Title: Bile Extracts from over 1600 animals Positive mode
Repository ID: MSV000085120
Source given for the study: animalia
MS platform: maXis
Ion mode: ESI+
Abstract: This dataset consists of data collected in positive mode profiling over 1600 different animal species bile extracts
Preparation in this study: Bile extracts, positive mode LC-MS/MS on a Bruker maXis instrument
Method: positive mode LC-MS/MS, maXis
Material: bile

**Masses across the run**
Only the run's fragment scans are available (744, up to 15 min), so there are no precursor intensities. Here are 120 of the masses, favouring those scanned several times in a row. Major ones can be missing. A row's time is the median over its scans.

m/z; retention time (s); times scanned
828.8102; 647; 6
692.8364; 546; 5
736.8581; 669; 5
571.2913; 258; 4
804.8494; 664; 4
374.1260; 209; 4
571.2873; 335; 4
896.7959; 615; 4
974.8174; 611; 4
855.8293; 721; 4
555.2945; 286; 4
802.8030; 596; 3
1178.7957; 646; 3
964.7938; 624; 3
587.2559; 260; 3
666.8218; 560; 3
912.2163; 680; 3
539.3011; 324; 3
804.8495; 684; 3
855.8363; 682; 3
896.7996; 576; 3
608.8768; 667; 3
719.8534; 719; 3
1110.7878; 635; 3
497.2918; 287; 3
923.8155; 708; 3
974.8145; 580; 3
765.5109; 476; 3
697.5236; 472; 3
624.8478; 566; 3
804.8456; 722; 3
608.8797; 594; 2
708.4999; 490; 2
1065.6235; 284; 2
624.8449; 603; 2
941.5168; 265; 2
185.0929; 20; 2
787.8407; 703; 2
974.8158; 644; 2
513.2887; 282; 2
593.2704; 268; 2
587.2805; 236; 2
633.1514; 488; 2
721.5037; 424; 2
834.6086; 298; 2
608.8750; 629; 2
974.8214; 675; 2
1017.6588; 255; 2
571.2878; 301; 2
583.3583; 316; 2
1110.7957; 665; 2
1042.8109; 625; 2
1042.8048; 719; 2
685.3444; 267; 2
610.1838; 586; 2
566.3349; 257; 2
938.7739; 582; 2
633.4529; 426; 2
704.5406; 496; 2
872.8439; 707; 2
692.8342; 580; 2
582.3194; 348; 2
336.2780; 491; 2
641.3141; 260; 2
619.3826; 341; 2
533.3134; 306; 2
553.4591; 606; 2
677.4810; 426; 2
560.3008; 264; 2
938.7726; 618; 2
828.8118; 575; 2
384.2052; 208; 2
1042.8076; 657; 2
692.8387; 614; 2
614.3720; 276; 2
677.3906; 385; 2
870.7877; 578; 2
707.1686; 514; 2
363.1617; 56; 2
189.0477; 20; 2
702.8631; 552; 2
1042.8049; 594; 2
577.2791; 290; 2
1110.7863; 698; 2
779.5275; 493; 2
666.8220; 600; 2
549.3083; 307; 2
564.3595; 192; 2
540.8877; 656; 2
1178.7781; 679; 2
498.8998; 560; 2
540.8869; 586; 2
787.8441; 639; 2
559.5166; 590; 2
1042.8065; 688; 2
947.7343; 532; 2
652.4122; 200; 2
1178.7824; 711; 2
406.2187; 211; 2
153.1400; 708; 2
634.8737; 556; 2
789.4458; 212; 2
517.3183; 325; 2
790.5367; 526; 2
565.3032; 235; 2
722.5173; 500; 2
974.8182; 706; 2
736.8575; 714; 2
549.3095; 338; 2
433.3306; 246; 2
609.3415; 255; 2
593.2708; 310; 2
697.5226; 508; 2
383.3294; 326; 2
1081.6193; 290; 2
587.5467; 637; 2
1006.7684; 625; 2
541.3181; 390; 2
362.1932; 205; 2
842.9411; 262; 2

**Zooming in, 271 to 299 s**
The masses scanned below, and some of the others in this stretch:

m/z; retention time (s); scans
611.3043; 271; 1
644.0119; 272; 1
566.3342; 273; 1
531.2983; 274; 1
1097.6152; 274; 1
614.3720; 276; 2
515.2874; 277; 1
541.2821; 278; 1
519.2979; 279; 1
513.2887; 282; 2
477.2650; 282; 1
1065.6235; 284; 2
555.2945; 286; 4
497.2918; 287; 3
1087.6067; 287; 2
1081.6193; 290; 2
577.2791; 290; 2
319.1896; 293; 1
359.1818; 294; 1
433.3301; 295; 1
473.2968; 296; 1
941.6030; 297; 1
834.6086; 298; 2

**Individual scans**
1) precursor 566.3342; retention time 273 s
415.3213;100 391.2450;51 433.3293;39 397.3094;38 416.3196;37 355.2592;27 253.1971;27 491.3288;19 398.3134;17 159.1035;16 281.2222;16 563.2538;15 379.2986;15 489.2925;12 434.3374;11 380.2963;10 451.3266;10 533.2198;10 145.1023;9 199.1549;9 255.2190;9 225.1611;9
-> Best ion formula, uncertain: C27H52NO9S+. Another ion of the same compound would help confirm this.
Annotated peaks: 451.3266 C23H47O8+; 416.3196 C23H46NO3S+; 415.3213 C24H47O3S+; 397.3094 C24H45O2S+; 379.2986 C24H43OS+; 355.2592 C24H35O2+; 145.1023 C11H13+

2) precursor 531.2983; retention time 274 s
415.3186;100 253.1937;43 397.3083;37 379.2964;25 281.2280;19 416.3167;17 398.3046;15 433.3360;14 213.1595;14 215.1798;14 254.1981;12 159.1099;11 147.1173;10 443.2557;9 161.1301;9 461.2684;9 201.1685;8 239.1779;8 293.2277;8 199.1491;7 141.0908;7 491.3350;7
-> The ion is C27H47O8S+. This scan alone may not settle the call. Some main peaks are unassigned, so the spectrum may be mixed.

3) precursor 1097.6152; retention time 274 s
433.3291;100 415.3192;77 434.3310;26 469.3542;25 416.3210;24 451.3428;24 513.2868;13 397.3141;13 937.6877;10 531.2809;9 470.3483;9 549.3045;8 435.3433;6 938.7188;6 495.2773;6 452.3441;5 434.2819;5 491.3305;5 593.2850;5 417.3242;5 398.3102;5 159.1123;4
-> Best ion formula, uncertain: C54H97O18S2+.
Annotated peaks: 435.3433 C27H47O4+; 433.3291 C27H45O4+; 415.3192 C27H43O3+; 397.3141 C24H45O2S+

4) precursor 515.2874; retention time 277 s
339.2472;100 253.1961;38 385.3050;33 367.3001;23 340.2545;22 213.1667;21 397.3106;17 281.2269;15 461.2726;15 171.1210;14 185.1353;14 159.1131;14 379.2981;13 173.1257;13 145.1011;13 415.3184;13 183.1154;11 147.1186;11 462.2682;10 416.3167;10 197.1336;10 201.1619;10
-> By mass alone: 145.1011 C11H13+.

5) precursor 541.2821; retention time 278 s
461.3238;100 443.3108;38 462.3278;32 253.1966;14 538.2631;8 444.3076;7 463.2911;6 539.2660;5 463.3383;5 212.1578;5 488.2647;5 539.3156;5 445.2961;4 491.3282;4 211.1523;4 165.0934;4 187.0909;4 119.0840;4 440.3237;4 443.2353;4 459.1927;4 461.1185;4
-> Likely formula C26H46O8S ([M+Na]+, ion C26H46NaO8S+). Likely class: Steroids and steroid derivatives.
Annotated peaks: 461.3238 C26H46NaO5+ (loss of SO3); 443.3108 C26H44NaO4+ (loss of H2O4S)
Ranked candidates for C26H46O8S [M+Na]+: 20% CC(CCC(CCO)OS(=O)(=O)O)C1CCC2C3C(O)CC4CC(O)CCC4(C)C3CC(O)C12C; 80% something else

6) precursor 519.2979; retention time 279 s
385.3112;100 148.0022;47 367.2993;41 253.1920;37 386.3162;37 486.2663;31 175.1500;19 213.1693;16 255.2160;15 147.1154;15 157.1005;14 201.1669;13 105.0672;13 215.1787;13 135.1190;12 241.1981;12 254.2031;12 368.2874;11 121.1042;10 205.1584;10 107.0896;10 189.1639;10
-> Comes out with scan 5, and the two masses fit one molecule, C26H46O8S, as [M+Na]+ there and [M+H]+ here. Tentatively CC(CCC(CCO)OS(=O)(=O)O)C1CCC2C3C(O)CC4CC(O)CCC4(C)C3CC(O)C12C or a related isomer (C26H46O8S, [M+H]+). Likely class: Steroids and steroid derivatives.
Annotated peaks: 385.3112 C23H45O2S+; 367.2993 C23H43OS+; 255.2160 C16H31S+; 241.1981 C15H29S+; 215.1787 C16H23+; 205.1584 C14H21O+; 201.1669 C12H25S+; 189.1639 C14H21+; 175.1500 C10H23S+; 157.1005 C12H13+; 147.1154 C11H15+
Ranked candidates for C26H46O8S [M+H]+: 45% CC(CCC(CCO)OS(=O)(=O)O)C1CCC2C3C(O)CC4CC(O)CCC4(C)C3CC(O)C12C; 3% CC(CCC(O)C(C)OS(=O)(=O)O)C1CCC2C3C(O)CC4CC(O)CCC4(C)C3CC(O)C12C (in silico); 52% something else

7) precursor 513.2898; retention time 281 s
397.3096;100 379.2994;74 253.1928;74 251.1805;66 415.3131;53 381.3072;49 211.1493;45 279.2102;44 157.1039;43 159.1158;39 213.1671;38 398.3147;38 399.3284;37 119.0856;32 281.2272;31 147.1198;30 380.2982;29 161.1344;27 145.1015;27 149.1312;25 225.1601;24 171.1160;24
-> Best ion formula, uncertain: C27H45O7S+. Another ion of the same compound would help confirm this.
Annotated peaks: 397.3096 C24H45O2S+; 379.2994 C24H43OS+; 279.2102 C21H27+; 253.1928 C19H25+; 213.1671 C13H25S+; 171.1160 C13H15+; 161.1344 C9H21S+; 159.1158 C12H15+; 157.1039 C9H17S+; 149.1312 C11H17+; 147.1198 C8H19S+; 145.1015 C11H13+; 119.0856 C9H11+

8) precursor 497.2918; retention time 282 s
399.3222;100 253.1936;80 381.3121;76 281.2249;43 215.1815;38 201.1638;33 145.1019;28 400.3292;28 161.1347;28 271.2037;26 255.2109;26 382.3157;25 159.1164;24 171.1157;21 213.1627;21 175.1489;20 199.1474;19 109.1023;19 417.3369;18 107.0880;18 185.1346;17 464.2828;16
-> The ion is C27H45O6S+. Likely class: Steroids and steroid derivatives.
Annotated peaks: 417.3369 C27H45O3+ (loss of SO3); 399.3222 C27H43O2+ (loss of H2O4S); 281.2249 C21H29+; 271.2037 C19H27O+; 255.2109 C19H27+; 253.1936 C19H25+; 215.1815 C13H27S+; 213.1627 C16H21+; 201.1638 C15H21+; 199.1474 C15H19+; 185.1346 C11H21S+; 175.1489 C13H19+; 171.1157 C13H15+; 161.1347 C9H21S+; 159.1164 C12H15+; 145.1019 C11H13+; 109.1023 C8H13+

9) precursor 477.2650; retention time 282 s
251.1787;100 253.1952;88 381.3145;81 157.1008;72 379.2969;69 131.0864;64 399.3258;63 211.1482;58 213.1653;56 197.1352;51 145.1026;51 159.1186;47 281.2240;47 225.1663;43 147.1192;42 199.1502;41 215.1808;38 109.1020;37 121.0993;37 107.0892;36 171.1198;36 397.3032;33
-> By mass alone: 109.1020 C8H13+. Formula candidates: C27H41O5S+ 0.36.

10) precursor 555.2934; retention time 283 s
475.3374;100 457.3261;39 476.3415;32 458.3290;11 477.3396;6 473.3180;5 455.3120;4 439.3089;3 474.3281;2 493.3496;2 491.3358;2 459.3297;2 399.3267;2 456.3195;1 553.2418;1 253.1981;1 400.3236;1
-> The ion is C27H48NaO8S+. Likely class: Steroids and steroid derivatives.
Annotated peaks: 475.3374 C27H48NaO5+ (loss of SO3); 457.3261 C27H46NaO4+ (loss of H2O4S)

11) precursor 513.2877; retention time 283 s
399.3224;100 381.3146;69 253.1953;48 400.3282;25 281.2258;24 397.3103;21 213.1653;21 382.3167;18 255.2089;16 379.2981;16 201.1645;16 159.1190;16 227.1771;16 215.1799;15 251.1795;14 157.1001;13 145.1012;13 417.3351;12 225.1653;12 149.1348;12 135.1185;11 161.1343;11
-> Best ion formula, uncertain: C27H45O7S+. Likely class: Steroids and steroid derivatives.
Annotated peaks: 417.3351 C27H45O3+ (loss of O4S); 397.3103 C24H45O2S+; 381.3146 C24H45OS+; 281.2258 C21H29+; 255.2089 C19H27+; 253.1953 C19H25+; 251.1795 C19H23+; 227.1771 C17H23+; 215.1799 C16H23+; 201.1645 C15H21+; 161.1343 C9H21S+; 159.1190 C9H19S+; 157.1001 C12H13+; 145.1012 C11H13+

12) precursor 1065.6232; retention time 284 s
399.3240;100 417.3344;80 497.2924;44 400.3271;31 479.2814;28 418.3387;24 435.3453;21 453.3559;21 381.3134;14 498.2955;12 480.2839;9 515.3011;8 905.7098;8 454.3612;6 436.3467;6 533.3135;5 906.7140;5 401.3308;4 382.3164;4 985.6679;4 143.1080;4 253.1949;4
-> The ion is C54H97O16S2+. Likely class: Steroids and steroid derivatives.
Annotated peaks: 985.6679 C54H97O13S+ (loss of SO3); 417.3344 C27H45O3+; 399.3240 C27H43O2+; 381.3134 C27H41O+
Ranked candidates for C27H48O8S [2M+H]+: 24% 5b-Cyprinol sulfate, CC(CCCC(CO)COS(=O)(=O)O)C1CCC2C3C(O)CC4CC(O)CCC4(C)C3CC(O)C12C; 7% CC(CCCC(CO)COS(=O)(=O)O)C1CCC2C3C(O)CC4CC(O)CCC4(C)C3C(O)CC12C; 3% CC(CCCC(C)(O)COS(=O)(=O)O)C1CCC2C3C(O)CC4CC(O)CCC4(C)C3CC(O)C12C; 66% something else

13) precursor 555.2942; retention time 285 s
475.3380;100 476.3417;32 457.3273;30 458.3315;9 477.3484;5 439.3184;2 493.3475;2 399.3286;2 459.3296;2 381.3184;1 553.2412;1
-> The ion is C27H48NaO8S+. Likely class: Steroids and steroid derivatives.
Annotated peaks: 475.3380 C27H48NaO5+ (loss of SO3); 457.3273 C27H46NaO4+ (loss of H2O4S)

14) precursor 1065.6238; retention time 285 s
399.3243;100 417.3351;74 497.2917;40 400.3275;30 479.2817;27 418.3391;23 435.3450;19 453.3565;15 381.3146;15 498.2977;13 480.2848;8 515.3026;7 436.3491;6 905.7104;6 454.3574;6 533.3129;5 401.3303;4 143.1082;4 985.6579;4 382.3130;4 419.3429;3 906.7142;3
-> The ion is C54H97O16S2+. Likely class: Steroids and steroid derivatives.
Annotated peaks: 435.3450 C27H47O4+; 399.3243 C27H43O2+
Ranked candidates for C27H48O8S [2M+H]+: 24% 5b-Cyprinol sulfate, CC(CCCC(CO)COS(=O)(=O)O)C1CCC2C3C(O)CC4CC(O)CCC4(C)C3CC(O)C12C; 7% CC(CCCC(CO)COS(=O)(=O)O)C1CCC2C3C(O)CC4CC(O)CCC4(C)C3C(O)CC12C; 3% CC(CCCC(C)(O)COS(=O)(=O)O)C1CCC2C3C(O)CC4CC(O)CCC4(C)C3CC(O)C12C; 66% something else

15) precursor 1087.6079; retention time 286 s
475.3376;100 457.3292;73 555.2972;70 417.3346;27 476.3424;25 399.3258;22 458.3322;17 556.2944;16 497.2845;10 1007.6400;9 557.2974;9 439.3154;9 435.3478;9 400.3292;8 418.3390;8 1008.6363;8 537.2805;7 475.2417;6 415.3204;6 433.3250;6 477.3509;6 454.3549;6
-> The ion is C54H96NaO16S2+. Likely class: Steroids and steroid derivatives.
Annotated peaks: 1007.6400 C54H96NaO13S+ (loss of SO3); 439.3154 C27H44NaO3+; 433.3250 C25H46NaO4+

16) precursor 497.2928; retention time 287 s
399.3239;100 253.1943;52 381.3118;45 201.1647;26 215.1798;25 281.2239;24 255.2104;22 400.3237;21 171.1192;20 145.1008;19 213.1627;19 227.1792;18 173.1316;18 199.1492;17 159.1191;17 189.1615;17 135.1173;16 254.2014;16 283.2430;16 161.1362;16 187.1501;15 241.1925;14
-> The ion is C27H45O6S+. Likely class: Steroids and steroid derivatives.
Annotated peaks: 399.3239 C27H43O2+ (loss of H2O4S); 281.2239 C21H29+; 255.2104 C19H27+; 253.1943 C19H25+; 241.1925 C18H25+; 227.1792 C17H23+; 215.1798 C16H23+; 213.1627 C16H21+; 201.1647 C15H21+; 199.1492 C15H19+; 187.1501 C11H23S+; 173.1316 C13H17+; 171.1192 C10H19S+; 161.1362 C9H21S+; 159.1191 C9H19S+; 145.1008 C11H13+; 135.1173 C10H15+

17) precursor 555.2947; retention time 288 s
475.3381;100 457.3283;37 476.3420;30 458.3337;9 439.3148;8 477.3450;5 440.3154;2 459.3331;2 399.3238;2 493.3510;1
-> The ion is C27H48NaO8S+. Likely class: Steroids and steroid derivatives.
Annotated peaks: 475.3381 C27H48NaO5+ (loss of SO3); 457.3283 C27H46NaO4+ (loss of H2O4S)

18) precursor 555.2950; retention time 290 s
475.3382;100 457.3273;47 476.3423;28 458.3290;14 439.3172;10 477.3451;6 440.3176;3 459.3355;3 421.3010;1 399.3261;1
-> The ion is C27H48NaO8S+. Likely class: Steroids and steroid derivatives.
Annotated peaks: 475.3382 C27H48NaO5+ (loss of SO3); 457.3273 C27H46NaO4+ (loss of H2O4S); 439.3172 C24H48NaO3S+

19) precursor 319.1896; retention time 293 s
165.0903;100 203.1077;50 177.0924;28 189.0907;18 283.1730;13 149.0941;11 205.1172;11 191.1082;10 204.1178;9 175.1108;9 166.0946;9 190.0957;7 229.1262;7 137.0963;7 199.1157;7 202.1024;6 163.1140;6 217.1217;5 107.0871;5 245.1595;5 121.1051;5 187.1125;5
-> The ion is C19H27O4+. This scan alone may not settle the call.
Annotated peaks: 217.1217 C14H17O2+; 203.1077 C13H15O2+; 191.1082 C12H15O2+; 189.0907 C12H13O2+; 187.1125 C13H15O+; 177.0924 C11H13O2+; 175.1108 C12H15O+; 165.0903 C10H13O2+; 137.0963 C9H13O+

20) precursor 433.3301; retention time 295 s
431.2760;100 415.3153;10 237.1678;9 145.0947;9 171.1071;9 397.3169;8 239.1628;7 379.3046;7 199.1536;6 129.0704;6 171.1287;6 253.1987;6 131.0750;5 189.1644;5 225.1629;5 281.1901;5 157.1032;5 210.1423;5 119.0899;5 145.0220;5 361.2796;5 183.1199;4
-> Best ion formula, uncertain: C27H45O4+. Some main peaks are unassigned, so the spectrum may be mixed.

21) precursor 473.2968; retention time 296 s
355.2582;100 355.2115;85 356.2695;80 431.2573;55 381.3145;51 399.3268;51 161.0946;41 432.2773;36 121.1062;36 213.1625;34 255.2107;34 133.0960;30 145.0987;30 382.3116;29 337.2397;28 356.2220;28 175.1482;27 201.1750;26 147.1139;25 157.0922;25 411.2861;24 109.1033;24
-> By mass alone: 133.0960 C5H13N2O2+.

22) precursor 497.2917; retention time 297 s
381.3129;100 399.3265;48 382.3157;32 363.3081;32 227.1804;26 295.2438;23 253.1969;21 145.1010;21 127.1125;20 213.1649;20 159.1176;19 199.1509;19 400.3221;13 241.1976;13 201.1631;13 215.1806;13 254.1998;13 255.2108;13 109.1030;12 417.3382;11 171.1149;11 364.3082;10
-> The ion is C27H45O6S+. Likely class: Steroids and steroid derivatives.
Annotated peaks: 417.3382 C27H45O3+ (loss of SO3); 399.3265 C27H43O2+ (loss of H2O4S); 255.2108 C19H27+; 241.1976 C15H29S+; 201.1631 C15H21+; 199.1509 C12H23S+; 171.1149 C13H15+; 159.1176 C12H15+; 145.1010 C11H13+; 127.1125 C8H15O+

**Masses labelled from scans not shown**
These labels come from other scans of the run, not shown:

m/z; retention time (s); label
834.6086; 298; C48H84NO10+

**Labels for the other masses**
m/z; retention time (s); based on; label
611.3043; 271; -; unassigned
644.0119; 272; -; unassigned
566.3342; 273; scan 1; tentatively C27H52NO9S+
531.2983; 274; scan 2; probably C27H47O8S+ (the spectrum may be mixed)
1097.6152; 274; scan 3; tentatively C54H97O18S2+
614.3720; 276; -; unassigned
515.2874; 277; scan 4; unassigned
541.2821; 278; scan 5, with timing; probably [M+Na]+ of the molecule that gives 519.2979 (C26H46O8S)
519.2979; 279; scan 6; tentatively CC(CCC(CCO)OS(=O)(=O)O)C1CCC2C3C(O)CC4CC(O)CCC4(C)C3CC(O)C12C or an isomer, C26H46O8S [M+H]+
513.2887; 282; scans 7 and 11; tentatively C27H45O7S+
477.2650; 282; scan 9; unassigned
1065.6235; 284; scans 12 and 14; C54H97O16S2+
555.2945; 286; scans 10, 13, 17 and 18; C27H48NaO8S+
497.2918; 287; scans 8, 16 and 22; C27H45O6S+
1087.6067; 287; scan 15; C54H96NaO16S2+
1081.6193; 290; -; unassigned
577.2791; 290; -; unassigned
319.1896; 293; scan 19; probably C19H27O4+
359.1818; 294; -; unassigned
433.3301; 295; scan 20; tentatively C27H45O4+ (the spectrum may be mixed)
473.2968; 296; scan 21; unassigned
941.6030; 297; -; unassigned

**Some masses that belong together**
- At 279 s, 2 masses probably come from one molecule, tentatively CC(CCC(CCO)OS(=O)(=O)O)C1CCC2C3C(O)CC4CC(O)CCC4(C)C3CC(O)C12C or an isomer (C26H46O8S): 519.2979 [M+H]+ and 541.2821 [M+Na]+.